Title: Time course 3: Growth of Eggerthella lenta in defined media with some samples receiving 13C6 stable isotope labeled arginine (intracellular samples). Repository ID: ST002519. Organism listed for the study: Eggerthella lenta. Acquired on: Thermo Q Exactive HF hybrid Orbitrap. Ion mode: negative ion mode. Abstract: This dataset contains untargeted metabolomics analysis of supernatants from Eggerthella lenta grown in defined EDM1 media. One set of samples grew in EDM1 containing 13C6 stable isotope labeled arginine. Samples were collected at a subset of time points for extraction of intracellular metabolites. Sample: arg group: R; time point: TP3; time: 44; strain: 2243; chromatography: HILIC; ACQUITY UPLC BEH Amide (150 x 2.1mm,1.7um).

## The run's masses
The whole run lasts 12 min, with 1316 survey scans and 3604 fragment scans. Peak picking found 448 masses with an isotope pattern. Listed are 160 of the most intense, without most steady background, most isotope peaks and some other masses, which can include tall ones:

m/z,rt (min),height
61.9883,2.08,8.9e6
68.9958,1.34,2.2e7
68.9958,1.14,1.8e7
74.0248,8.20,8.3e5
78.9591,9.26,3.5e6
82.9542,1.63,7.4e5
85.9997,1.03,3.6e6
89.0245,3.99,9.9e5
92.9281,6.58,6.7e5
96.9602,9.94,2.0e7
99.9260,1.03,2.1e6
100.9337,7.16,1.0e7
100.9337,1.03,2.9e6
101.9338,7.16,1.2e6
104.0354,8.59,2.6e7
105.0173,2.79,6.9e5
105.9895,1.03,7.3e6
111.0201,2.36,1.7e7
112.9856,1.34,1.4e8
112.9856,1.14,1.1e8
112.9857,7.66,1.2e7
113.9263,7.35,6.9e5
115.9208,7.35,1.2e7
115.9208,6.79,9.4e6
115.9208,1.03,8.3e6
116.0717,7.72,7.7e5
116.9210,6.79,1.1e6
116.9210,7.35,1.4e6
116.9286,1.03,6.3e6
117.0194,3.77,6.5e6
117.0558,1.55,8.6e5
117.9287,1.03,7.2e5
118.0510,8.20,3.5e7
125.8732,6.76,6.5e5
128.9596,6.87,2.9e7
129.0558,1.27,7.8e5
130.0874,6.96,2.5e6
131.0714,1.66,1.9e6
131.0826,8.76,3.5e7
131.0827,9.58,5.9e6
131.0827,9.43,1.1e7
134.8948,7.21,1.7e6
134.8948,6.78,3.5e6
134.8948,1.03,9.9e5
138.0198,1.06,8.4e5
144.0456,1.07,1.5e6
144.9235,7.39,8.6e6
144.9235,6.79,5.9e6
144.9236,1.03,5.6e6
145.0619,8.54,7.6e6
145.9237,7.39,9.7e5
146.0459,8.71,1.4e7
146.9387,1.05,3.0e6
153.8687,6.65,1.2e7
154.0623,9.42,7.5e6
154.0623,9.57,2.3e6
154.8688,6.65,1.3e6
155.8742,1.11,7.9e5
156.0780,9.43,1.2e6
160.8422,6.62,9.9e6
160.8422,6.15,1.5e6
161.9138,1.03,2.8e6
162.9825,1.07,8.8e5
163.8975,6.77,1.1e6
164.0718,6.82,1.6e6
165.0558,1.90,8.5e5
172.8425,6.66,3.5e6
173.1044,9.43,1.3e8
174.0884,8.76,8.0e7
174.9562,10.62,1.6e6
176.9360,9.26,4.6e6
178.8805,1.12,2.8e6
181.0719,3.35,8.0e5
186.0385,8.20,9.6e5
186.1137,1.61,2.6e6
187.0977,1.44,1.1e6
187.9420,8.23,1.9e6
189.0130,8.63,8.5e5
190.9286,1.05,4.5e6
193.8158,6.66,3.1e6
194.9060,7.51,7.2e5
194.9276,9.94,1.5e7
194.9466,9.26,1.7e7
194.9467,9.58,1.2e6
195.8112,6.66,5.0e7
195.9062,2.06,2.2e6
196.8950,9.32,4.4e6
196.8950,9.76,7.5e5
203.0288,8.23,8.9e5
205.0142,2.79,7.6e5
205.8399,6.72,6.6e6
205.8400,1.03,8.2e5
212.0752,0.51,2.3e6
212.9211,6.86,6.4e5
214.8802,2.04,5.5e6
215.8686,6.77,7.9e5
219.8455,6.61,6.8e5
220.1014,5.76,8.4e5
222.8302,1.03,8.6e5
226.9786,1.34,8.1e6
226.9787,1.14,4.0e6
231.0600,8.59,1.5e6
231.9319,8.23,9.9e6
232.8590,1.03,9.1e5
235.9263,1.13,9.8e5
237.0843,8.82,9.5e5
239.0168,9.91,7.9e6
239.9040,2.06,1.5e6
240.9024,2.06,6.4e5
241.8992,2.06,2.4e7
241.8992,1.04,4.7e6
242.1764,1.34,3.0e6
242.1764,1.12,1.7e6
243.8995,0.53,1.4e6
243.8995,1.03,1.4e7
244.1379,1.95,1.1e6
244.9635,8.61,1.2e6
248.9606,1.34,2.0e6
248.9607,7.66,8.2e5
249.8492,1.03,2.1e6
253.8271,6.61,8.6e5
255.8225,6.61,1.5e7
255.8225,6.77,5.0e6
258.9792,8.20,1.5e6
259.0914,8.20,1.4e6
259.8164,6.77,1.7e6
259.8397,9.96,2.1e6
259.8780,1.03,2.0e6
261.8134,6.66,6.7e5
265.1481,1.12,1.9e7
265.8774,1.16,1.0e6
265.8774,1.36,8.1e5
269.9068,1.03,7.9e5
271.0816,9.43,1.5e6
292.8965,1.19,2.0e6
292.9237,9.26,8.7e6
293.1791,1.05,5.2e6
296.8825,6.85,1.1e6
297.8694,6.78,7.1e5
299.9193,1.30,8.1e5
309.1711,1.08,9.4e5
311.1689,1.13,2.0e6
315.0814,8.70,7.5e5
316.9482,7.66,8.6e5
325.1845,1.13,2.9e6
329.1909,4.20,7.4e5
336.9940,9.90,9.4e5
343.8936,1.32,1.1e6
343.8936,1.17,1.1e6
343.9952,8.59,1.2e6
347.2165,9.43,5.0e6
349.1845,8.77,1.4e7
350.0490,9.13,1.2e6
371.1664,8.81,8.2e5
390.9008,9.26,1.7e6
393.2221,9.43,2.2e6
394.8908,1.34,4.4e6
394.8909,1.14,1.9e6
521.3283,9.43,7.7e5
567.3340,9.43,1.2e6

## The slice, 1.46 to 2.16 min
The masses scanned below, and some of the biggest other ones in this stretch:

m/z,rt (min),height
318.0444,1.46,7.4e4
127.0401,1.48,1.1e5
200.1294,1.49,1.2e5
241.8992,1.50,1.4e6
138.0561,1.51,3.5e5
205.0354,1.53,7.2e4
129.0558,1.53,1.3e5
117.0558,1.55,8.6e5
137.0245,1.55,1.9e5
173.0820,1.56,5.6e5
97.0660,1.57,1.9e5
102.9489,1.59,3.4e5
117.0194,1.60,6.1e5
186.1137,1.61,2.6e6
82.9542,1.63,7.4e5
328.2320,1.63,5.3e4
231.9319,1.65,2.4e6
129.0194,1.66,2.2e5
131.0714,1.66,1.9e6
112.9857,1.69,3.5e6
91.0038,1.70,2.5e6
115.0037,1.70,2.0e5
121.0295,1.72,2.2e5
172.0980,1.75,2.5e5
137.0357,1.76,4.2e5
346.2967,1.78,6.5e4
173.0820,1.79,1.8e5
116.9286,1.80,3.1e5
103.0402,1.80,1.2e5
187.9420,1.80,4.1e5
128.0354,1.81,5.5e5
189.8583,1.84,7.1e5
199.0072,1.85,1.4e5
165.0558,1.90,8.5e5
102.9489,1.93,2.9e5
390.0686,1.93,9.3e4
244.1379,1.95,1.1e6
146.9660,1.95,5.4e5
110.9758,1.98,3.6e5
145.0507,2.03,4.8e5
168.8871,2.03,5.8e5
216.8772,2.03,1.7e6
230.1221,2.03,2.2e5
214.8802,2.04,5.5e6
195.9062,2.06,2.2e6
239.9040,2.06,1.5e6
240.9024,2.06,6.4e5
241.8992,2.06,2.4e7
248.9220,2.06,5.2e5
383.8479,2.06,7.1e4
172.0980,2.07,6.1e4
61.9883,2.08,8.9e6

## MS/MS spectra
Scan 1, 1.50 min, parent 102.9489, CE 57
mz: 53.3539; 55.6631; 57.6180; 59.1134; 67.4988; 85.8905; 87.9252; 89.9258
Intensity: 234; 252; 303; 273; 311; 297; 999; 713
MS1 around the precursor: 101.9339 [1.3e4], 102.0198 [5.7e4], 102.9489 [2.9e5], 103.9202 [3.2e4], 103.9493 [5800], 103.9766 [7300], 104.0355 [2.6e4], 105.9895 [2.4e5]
Reads as inorganic or metal-containing ion. A better scan would help confirm this.

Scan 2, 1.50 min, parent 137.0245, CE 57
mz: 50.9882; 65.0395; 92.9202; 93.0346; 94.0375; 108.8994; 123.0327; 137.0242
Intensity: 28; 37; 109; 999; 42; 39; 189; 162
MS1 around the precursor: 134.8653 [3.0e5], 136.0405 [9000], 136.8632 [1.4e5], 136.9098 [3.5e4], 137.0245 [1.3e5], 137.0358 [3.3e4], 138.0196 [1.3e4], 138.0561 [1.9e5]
Ion formula C7H5O3-; adduct and structure open. A better scan would help confirm this. The spectrum may be mixed.
Peak formulas, by exact mass:
- 93.0346 = C6H5O- (CO2 lost)
- 137.0242 = C7H5O3- precursor

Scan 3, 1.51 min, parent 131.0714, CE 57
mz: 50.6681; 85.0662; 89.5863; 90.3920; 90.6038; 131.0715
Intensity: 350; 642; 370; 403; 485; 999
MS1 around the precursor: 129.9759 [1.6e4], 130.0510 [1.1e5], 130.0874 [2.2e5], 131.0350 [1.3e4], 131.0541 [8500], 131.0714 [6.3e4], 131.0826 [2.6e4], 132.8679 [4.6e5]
Ion formula C6H11O3-; adduct and structure open. A better scan would help confirm this.

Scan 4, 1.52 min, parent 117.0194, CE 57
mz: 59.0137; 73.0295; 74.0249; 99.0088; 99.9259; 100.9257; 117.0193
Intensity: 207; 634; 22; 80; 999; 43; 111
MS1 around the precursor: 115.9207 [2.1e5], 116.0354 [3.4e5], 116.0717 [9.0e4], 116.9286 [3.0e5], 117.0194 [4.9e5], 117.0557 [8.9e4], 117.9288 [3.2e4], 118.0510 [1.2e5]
[M-H]- of C4H6O4, probably Succinic acid, O=C(O)CCC(=O)O.

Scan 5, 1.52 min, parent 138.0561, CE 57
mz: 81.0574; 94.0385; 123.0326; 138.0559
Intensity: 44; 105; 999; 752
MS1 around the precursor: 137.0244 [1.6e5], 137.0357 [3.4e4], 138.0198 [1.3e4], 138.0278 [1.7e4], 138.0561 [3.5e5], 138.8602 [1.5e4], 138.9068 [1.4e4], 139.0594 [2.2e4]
Likely formula C7H9NO2 ([M-H]-, ion C7H8NO2-).
Peak formulas, by exact mass:
- 123.0326 = C6H5NO2-•
- 138.0559 = C7H8NO2- precursor

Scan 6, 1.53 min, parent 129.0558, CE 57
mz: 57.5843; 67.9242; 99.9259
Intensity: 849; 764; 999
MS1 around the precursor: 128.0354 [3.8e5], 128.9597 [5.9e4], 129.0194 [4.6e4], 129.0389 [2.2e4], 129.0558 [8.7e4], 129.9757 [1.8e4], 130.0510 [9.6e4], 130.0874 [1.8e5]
Ion formula C6H9O3-; adduct and structure open. A better scan would help confirm this. Some main peaks are unassigned, so the spectrum may be mixed. The spectrum may be mixed.

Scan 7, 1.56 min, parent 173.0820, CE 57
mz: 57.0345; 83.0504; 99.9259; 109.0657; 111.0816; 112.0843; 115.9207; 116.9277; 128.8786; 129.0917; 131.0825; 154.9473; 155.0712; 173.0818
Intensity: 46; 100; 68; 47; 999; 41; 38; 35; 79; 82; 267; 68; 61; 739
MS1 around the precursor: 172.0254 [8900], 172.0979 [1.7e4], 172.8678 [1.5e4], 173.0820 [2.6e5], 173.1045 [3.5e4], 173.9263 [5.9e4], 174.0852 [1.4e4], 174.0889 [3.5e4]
Likely formula C8H14O4 ([M-H]-, ion C8H13O4-). Class: Fatty Acyls. A better scan would help confirm this.
Peak formulas, by exact mass:
- 57.0345 = C3H5O-
- 83.0504 = C5H7O- (C3H6O3 lost)
- 109.0657 = C7H9O- (CH2O2 + H2O lost)
- 111.0816 = C7H11O- (CH2O3 lost)
- 129.0917 = C7H13O2- (CO2 lost)
- 155.0712 = C8H11O3- (H2O lost)
- 173.0818 = C8H13O4- precursor
Ranked candidates for C8H14O4 [M-H]-:
- Suberic acid, O=C(O)CCCCCCC(=O)O, p=35%
- 2-Propylglutaric acid, CCCC(CCC(=O)O)C(=O)O, p=5%
- 2-Ethyladipic acid, CCC(CCCC(=O)O)C(=O)O, p=3%
- something else, p=57%

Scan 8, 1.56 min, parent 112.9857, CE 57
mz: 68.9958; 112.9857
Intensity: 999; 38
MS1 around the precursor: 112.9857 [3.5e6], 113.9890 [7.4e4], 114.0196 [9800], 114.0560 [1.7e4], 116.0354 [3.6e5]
[M-H]- of C2HF3O2, probably Trifluoroacetic acid, O=C(O)C(F)(F)F. Class: Carboxylic acids and derivatives. A better scan would help confirm this.
Peak formulas, by exact mass:
- 68.9958 = CF3- (CO2 lost)
- 112.9857 = C2F3O2- precursor
Ranked candidates for C2HF3O2 [M-H]-:
- Trifluoroacetic acid, O=C(O)C(F)(F)F, p=72%
- something else, p=28%

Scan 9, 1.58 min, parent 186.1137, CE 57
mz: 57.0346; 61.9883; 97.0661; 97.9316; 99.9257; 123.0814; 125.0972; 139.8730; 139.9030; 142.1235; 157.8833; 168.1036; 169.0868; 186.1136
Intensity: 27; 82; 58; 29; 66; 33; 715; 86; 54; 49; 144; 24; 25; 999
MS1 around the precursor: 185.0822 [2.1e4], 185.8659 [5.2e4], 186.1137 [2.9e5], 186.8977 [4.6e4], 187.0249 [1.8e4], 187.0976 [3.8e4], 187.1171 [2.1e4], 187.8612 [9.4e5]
Ion formula C9H16NO3-; adduct and structure open.
Peak formulas, by exact mass:
- 97.0661 = C6H9O- (C3H7NO2 lost)
- 123.0814 = C8H11O- (CH5NO2 lost)
- 125.0972 = C8H13O- (CH3NO2 lost)
- 142.1235 = C8H16NO- (CO2 lost)
- 186.1136 = C9H16NO3- precursor

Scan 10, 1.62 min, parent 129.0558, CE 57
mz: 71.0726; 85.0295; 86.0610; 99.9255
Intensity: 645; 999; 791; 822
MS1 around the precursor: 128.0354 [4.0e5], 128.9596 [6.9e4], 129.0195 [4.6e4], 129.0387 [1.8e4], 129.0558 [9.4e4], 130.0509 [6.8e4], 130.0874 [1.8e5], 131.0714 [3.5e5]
Likely formula C6H10O3 ([M-H]-, ion C6H9O3-). Some main peaks are unassigned, so the spectrum may be mixed. The spectrum may be mixed.

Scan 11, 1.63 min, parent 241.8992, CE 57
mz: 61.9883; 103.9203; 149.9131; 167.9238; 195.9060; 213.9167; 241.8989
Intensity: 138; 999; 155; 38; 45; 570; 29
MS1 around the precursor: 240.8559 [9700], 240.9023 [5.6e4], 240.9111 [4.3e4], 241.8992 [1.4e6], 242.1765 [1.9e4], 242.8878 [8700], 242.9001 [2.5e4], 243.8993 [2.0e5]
Reads as inorganic or metal-containing ion.

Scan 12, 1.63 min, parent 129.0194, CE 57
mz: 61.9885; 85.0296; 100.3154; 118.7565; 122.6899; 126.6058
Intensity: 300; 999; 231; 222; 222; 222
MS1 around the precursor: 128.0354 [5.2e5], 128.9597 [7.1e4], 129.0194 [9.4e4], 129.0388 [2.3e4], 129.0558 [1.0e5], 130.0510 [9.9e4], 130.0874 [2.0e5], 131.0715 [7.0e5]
Ion formula C5H5O4-; adduct and structure open. The spectrum may be mixed.

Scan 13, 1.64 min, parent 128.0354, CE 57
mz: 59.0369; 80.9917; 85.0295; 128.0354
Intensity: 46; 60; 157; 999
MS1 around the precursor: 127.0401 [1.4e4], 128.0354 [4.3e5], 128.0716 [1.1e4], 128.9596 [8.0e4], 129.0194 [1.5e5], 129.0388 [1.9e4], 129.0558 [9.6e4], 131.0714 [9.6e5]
Ion formula C5H6NO3-; adduct and structure open.
Peak formulas, by exact mass:
- 85.0295 = C4H5O2- (HNCO lost)
- 128.0354 = C5H6NO3- precursor

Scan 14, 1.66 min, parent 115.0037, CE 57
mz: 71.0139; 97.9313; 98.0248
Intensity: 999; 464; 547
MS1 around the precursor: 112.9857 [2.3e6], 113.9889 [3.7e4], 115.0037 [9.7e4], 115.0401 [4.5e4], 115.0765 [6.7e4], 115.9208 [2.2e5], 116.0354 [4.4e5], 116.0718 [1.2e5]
Ion formula C4H3O4-; adduct and structure open. The spectrum may be mixed.

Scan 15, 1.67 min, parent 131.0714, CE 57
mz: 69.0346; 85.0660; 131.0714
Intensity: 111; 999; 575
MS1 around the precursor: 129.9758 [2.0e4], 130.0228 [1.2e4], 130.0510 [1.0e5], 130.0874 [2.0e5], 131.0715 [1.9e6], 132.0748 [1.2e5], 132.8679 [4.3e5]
Ion formula C6H11O3-; adduct and structure open. Class: Fatty Acyls.
Peak formulas, by exact mass:
- 69.0346 = C4H5O- (C2H6O2 lost)
- 85.0660 = C5H9O- (CH2O2 lost)
- 131.0714 = C6H11O3- precursor

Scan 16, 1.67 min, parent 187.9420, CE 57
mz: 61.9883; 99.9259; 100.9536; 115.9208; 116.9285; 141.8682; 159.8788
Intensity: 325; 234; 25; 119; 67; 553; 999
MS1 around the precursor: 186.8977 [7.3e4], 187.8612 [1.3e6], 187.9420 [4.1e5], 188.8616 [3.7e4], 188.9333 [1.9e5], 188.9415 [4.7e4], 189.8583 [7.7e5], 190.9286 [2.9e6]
Reads as inorganic or metal-containing ion. The spectrum may be mixed.

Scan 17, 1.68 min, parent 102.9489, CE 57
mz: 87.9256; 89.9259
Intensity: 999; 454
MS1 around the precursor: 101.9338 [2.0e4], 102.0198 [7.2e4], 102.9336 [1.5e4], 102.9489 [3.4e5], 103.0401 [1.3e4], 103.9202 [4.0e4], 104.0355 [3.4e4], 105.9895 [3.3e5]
Reads as inorganic or metal-containing ion. A better scan would help confirm this.

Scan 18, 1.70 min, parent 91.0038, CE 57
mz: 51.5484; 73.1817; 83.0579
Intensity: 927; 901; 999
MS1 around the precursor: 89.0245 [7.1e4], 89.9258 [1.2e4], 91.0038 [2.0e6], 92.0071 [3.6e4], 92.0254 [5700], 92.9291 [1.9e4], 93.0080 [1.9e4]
Ion formula probably C2H3O4-. A better scan would help confirm this. Some main peaks are unassigned, so the spectrum may be mixed.

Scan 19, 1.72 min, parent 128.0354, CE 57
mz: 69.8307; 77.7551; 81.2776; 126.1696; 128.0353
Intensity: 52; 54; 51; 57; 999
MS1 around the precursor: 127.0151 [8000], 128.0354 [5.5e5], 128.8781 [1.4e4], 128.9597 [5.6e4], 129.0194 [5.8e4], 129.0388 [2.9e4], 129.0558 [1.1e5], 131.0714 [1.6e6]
Ion formula C5H6NO3-; adduct and structure open. A better scan would help confirm this.

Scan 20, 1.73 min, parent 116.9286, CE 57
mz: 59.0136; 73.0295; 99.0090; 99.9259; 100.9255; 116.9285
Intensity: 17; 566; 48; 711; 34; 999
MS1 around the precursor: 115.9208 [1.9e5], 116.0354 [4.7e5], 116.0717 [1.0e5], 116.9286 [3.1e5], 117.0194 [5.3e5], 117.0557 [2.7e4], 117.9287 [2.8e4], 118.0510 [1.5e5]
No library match. No formula scored well. The spectrum may be mixed.

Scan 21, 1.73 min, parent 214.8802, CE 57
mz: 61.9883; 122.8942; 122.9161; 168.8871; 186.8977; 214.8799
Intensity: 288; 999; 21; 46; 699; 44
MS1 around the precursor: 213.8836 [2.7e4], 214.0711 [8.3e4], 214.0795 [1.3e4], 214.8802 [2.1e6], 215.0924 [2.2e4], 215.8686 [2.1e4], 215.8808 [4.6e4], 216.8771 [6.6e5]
Reads as inorganic or metal-containing ion.

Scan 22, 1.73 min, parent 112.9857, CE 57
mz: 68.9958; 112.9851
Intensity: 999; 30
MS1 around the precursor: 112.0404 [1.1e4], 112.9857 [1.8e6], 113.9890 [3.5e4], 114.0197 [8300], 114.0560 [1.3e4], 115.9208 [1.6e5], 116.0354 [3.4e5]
[M-H]- of C2HF3O2, probably Trifluoroacetic acid, O=C(O)C(F)(F)F. A better scan would help confirm this.
Peak formulas, by exact mass:
- 68.9958 = CF3- (CO2 lost)
- 112.9851 = C2F3O2- precursor
Ranked candidates for C2HF3O2 [M-H]-:
- Trifluoroacetic acid, O=C(O)C(F)(F)F, p=72%
- something else, p=28%

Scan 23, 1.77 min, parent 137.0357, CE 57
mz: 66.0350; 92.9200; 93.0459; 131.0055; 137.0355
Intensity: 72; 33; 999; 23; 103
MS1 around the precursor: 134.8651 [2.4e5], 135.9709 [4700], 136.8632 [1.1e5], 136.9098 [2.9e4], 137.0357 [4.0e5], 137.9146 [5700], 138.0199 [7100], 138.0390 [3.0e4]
Likely formula C6H6N2O2 ([M-H]-, ion C6H5N2O2-).
Peak formulas, by exact mass:
- 66.0350 = C4H4N- (C2HNO2 lost)
- 93.0459 = C5H5N2- (CO2 lost)
- 137.0355 = C6H5N2O2- precursor
Ranked candidates for C6H6N2O2 [M-H]-:
- Urocanic acid, O=C(O)C=Cc1cnc[nH]1, p=14%
- 2-aminonicotinic acid, Nc1ncccc1C(=O)O, p=6%
- 2-(2H-pyrimidin-5-ylidene)acetic acid, O=C(O)C=C1C=NCN=C1, p=5%
- 1H-1,4-diazepine-2-carboxylic acid, O=C(O)C1=CN=CC=CN1, p=4%
- something else, p=71%

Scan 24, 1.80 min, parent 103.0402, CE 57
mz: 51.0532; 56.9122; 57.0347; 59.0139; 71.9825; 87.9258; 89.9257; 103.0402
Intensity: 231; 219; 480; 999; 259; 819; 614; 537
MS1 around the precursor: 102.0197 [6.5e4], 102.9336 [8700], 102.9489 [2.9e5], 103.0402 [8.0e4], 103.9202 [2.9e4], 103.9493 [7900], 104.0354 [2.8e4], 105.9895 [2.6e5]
Ion formula C4H7O3-; adduct and structure open. Some main peaks are unassigned, so the spectrum may be mixed. The spectrum may be mixed.

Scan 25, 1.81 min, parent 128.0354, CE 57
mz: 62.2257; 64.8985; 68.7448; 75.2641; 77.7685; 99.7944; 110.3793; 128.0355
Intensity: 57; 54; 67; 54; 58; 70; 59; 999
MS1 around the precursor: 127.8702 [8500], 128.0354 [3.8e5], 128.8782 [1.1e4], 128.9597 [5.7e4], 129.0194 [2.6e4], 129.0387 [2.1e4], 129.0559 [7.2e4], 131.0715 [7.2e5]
Ion formula probably C5H6NO3-. A better scan would help confirm this.

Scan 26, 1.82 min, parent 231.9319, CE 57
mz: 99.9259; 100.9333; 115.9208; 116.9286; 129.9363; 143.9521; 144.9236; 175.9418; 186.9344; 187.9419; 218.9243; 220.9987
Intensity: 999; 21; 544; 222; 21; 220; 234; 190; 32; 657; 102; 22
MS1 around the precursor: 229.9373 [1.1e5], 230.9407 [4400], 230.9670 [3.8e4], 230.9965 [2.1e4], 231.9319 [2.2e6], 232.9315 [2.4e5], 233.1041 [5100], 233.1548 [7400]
Reads as inorganic or metal-containing ion.

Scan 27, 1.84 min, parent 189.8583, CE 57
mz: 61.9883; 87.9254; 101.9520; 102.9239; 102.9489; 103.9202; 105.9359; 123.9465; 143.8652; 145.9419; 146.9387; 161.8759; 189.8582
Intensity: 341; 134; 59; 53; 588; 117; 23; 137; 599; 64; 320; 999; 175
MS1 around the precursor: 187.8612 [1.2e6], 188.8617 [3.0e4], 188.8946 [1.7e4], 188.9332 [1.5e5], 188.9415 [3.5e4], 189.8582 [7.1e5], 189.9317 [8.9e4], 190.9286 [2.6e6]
Reads as inorganic or metal-containing ion.

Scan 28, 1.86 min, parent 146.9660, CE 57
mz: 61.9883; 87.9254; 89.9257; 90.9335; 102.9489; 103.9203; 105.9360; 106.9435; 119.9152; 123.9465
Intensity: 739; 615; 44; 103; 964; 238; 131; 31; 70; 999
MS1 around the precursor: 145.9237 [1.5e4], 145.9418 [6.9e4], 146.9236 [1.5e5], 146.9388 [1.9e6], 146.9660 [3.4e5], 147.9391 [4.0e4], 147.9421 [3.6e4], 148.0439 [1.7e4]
Reads as inorganic or metal-containing ion. The spectrum may be mixed.

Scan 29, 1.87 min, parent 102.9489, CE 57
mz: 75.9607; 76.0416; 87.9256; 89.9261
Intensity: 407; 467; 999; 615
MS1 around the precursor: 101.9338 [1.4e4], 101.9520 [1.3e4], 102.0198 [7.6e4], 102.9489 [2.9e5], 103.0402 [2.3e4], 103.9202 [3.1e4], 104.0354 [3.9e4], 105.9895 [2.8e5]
Reads as inorganic or metal-containing ion.

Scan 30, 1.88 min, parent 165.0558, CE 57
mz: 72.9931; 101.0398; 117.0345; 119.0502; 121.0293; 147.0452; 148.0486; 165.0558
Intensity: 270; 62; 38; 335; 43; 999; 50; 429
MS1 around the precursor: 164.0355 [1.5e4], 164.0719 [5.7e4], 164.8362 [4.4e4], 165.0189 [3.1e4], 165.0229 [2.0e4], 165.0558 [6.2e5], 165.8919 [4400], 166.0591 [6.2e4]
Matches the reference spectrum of 3-phenyllactic acid. Formula C9H10O3, ion [M-H]-, structure O=C(O)C(O)Cc1ccccc1.
Peak formulas, by exact mass:
- 72.9931 = C2HO3- (C7H8 lost)
- 119.0502 = C8H7O- (CH2O2 lost)
- 147.0452 = C9H7O2- (H2O lost)
- 165.0558 = C9H9O3- precursor

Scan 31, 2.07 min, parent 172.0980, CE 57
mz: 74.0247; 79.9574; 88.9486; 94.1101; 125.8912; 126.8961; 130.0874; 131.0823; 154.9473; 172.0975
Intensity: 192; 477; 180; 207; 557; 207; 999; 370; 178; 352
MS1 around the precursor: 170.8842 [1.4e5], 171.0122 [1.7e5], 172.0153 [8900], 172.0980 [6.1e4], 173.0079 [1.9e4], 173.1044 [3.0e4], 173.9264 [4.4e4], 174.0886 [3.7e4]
Likely formula C8H15NO3 ([M-H]-, ion C8H14NO3-). Some main peaks are unassigned, so the spectrum may be mixed.

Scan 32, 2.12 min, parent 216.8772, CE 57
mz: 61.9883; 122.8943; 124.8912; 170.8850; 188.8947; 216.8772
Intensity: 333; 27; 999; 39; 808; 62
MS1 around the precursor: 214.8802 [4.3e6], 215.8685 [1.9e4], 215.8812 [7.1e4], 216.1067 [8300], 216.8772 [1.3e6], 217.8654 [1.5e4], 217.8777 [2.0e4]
Reads as inorganic or metal-containing ion.

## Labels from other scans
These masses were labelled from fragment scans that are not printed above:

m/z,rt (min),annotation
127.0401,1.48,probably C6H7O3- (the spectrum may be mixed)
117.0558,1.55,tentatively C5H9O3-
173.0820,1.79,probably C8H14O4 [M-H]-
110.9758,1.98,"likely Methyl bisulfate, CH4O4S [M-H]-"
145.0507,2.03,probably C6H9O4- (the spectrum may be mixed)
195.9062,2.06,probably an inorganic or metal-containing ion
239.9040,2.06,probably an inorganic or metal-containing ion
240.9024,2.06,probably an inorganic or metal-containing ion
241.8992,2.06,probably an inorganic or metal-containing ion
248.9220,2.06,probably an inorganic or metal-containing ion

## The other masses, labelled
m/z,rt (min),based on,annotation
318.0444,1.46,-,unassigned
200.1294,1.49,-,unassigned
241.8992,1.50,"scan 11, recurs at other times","probably an inorganic or metal-containing ion (perhaps background, or a peak's tail)"
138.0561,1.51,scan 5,probably C7H9NO2 [M-H]-
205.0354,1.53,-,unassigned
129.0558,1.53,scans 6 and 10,probably C6H10O3 [M-H]- (the spectrum may be mixed)
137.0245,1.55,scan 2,probably C7H5O3- (the spectrum may be mixed)
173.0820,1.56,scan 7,probably C8H14O4 [M-H]-
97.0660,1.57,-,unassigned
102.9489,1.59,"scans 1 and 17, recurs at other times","probably an inorganic or metal-containing ion (perhaps background, or a peak's tail)"
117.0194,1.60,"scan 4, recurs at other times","likely Succinic acid, C4H6O4 [M-H]- (perhaps background, or a peak's tail)"
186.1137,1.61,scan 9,C9H16NO3-
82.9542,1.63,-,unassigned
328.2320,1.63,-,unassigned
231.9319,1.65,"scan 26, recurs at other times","probably an inorganic or metal-containing ion (perhaps background, or a peak's tail)"
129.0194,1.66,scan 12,probably C5H5O4- (the spectrum may be mixed)
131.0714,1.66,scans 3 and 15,probably C6H11O3-
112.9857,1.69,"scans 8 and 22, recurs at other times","likely Trifluoroacetic acid, C2HF3O2 [M-H]-, usually a lab contaminant (perhaps background, or a peak's tail)"
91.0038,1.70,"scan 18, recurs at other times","tentatively C2H3O4- (the spectrum may be mixed) (perhaps background, or a peak's tail)"
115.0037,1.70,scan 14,probably C4H3O4- (the spectrum may be mixed)
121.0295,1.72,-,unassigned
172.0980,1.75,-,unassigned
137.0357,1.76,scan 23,probably C6H6N2O2 [M-H]-
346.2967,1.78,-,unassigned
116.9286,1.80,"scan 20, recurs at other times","unassigned (perhaps background, or a peak's tail)"
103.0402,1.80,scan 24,probably C4H7O3- (the spectrum may be mixed)
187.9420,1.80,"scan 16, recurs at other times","probably an inorganic or metal-containing ion (perhaps background, or a peak's tail)"
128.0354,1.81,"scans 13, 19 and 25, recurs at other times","C5H6NO3- (perhaps background, or a peak's tail)"
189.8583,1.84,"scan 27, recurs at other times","probably an inorganic or metal-containing ion (perhaps background, or a peak's tail)"
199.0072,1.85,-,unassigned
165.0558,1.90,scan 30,"putatively 3-phenyllactic acid, C9H10O3 [M-H]-"
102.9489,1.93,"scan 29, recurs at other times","probably an inorganic or metal-containing ion (perhaps background, or a peak's tail)"
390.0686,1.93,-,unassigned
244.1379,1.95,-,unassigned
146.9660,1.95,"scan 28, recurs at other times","probably an inorganic or metal-containing ion (perhaps background, or a peak's tail)"
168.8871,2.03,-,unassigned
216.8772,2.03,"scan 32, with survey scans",probably an isotope peak of 214.8802
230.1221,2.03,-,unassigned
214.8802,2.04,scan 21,probably an inorganic or metal-containing ion
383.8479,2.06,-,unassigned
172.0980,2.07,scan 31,probably C8H15NO3 [M-H]- (the spectrum may be mixed)
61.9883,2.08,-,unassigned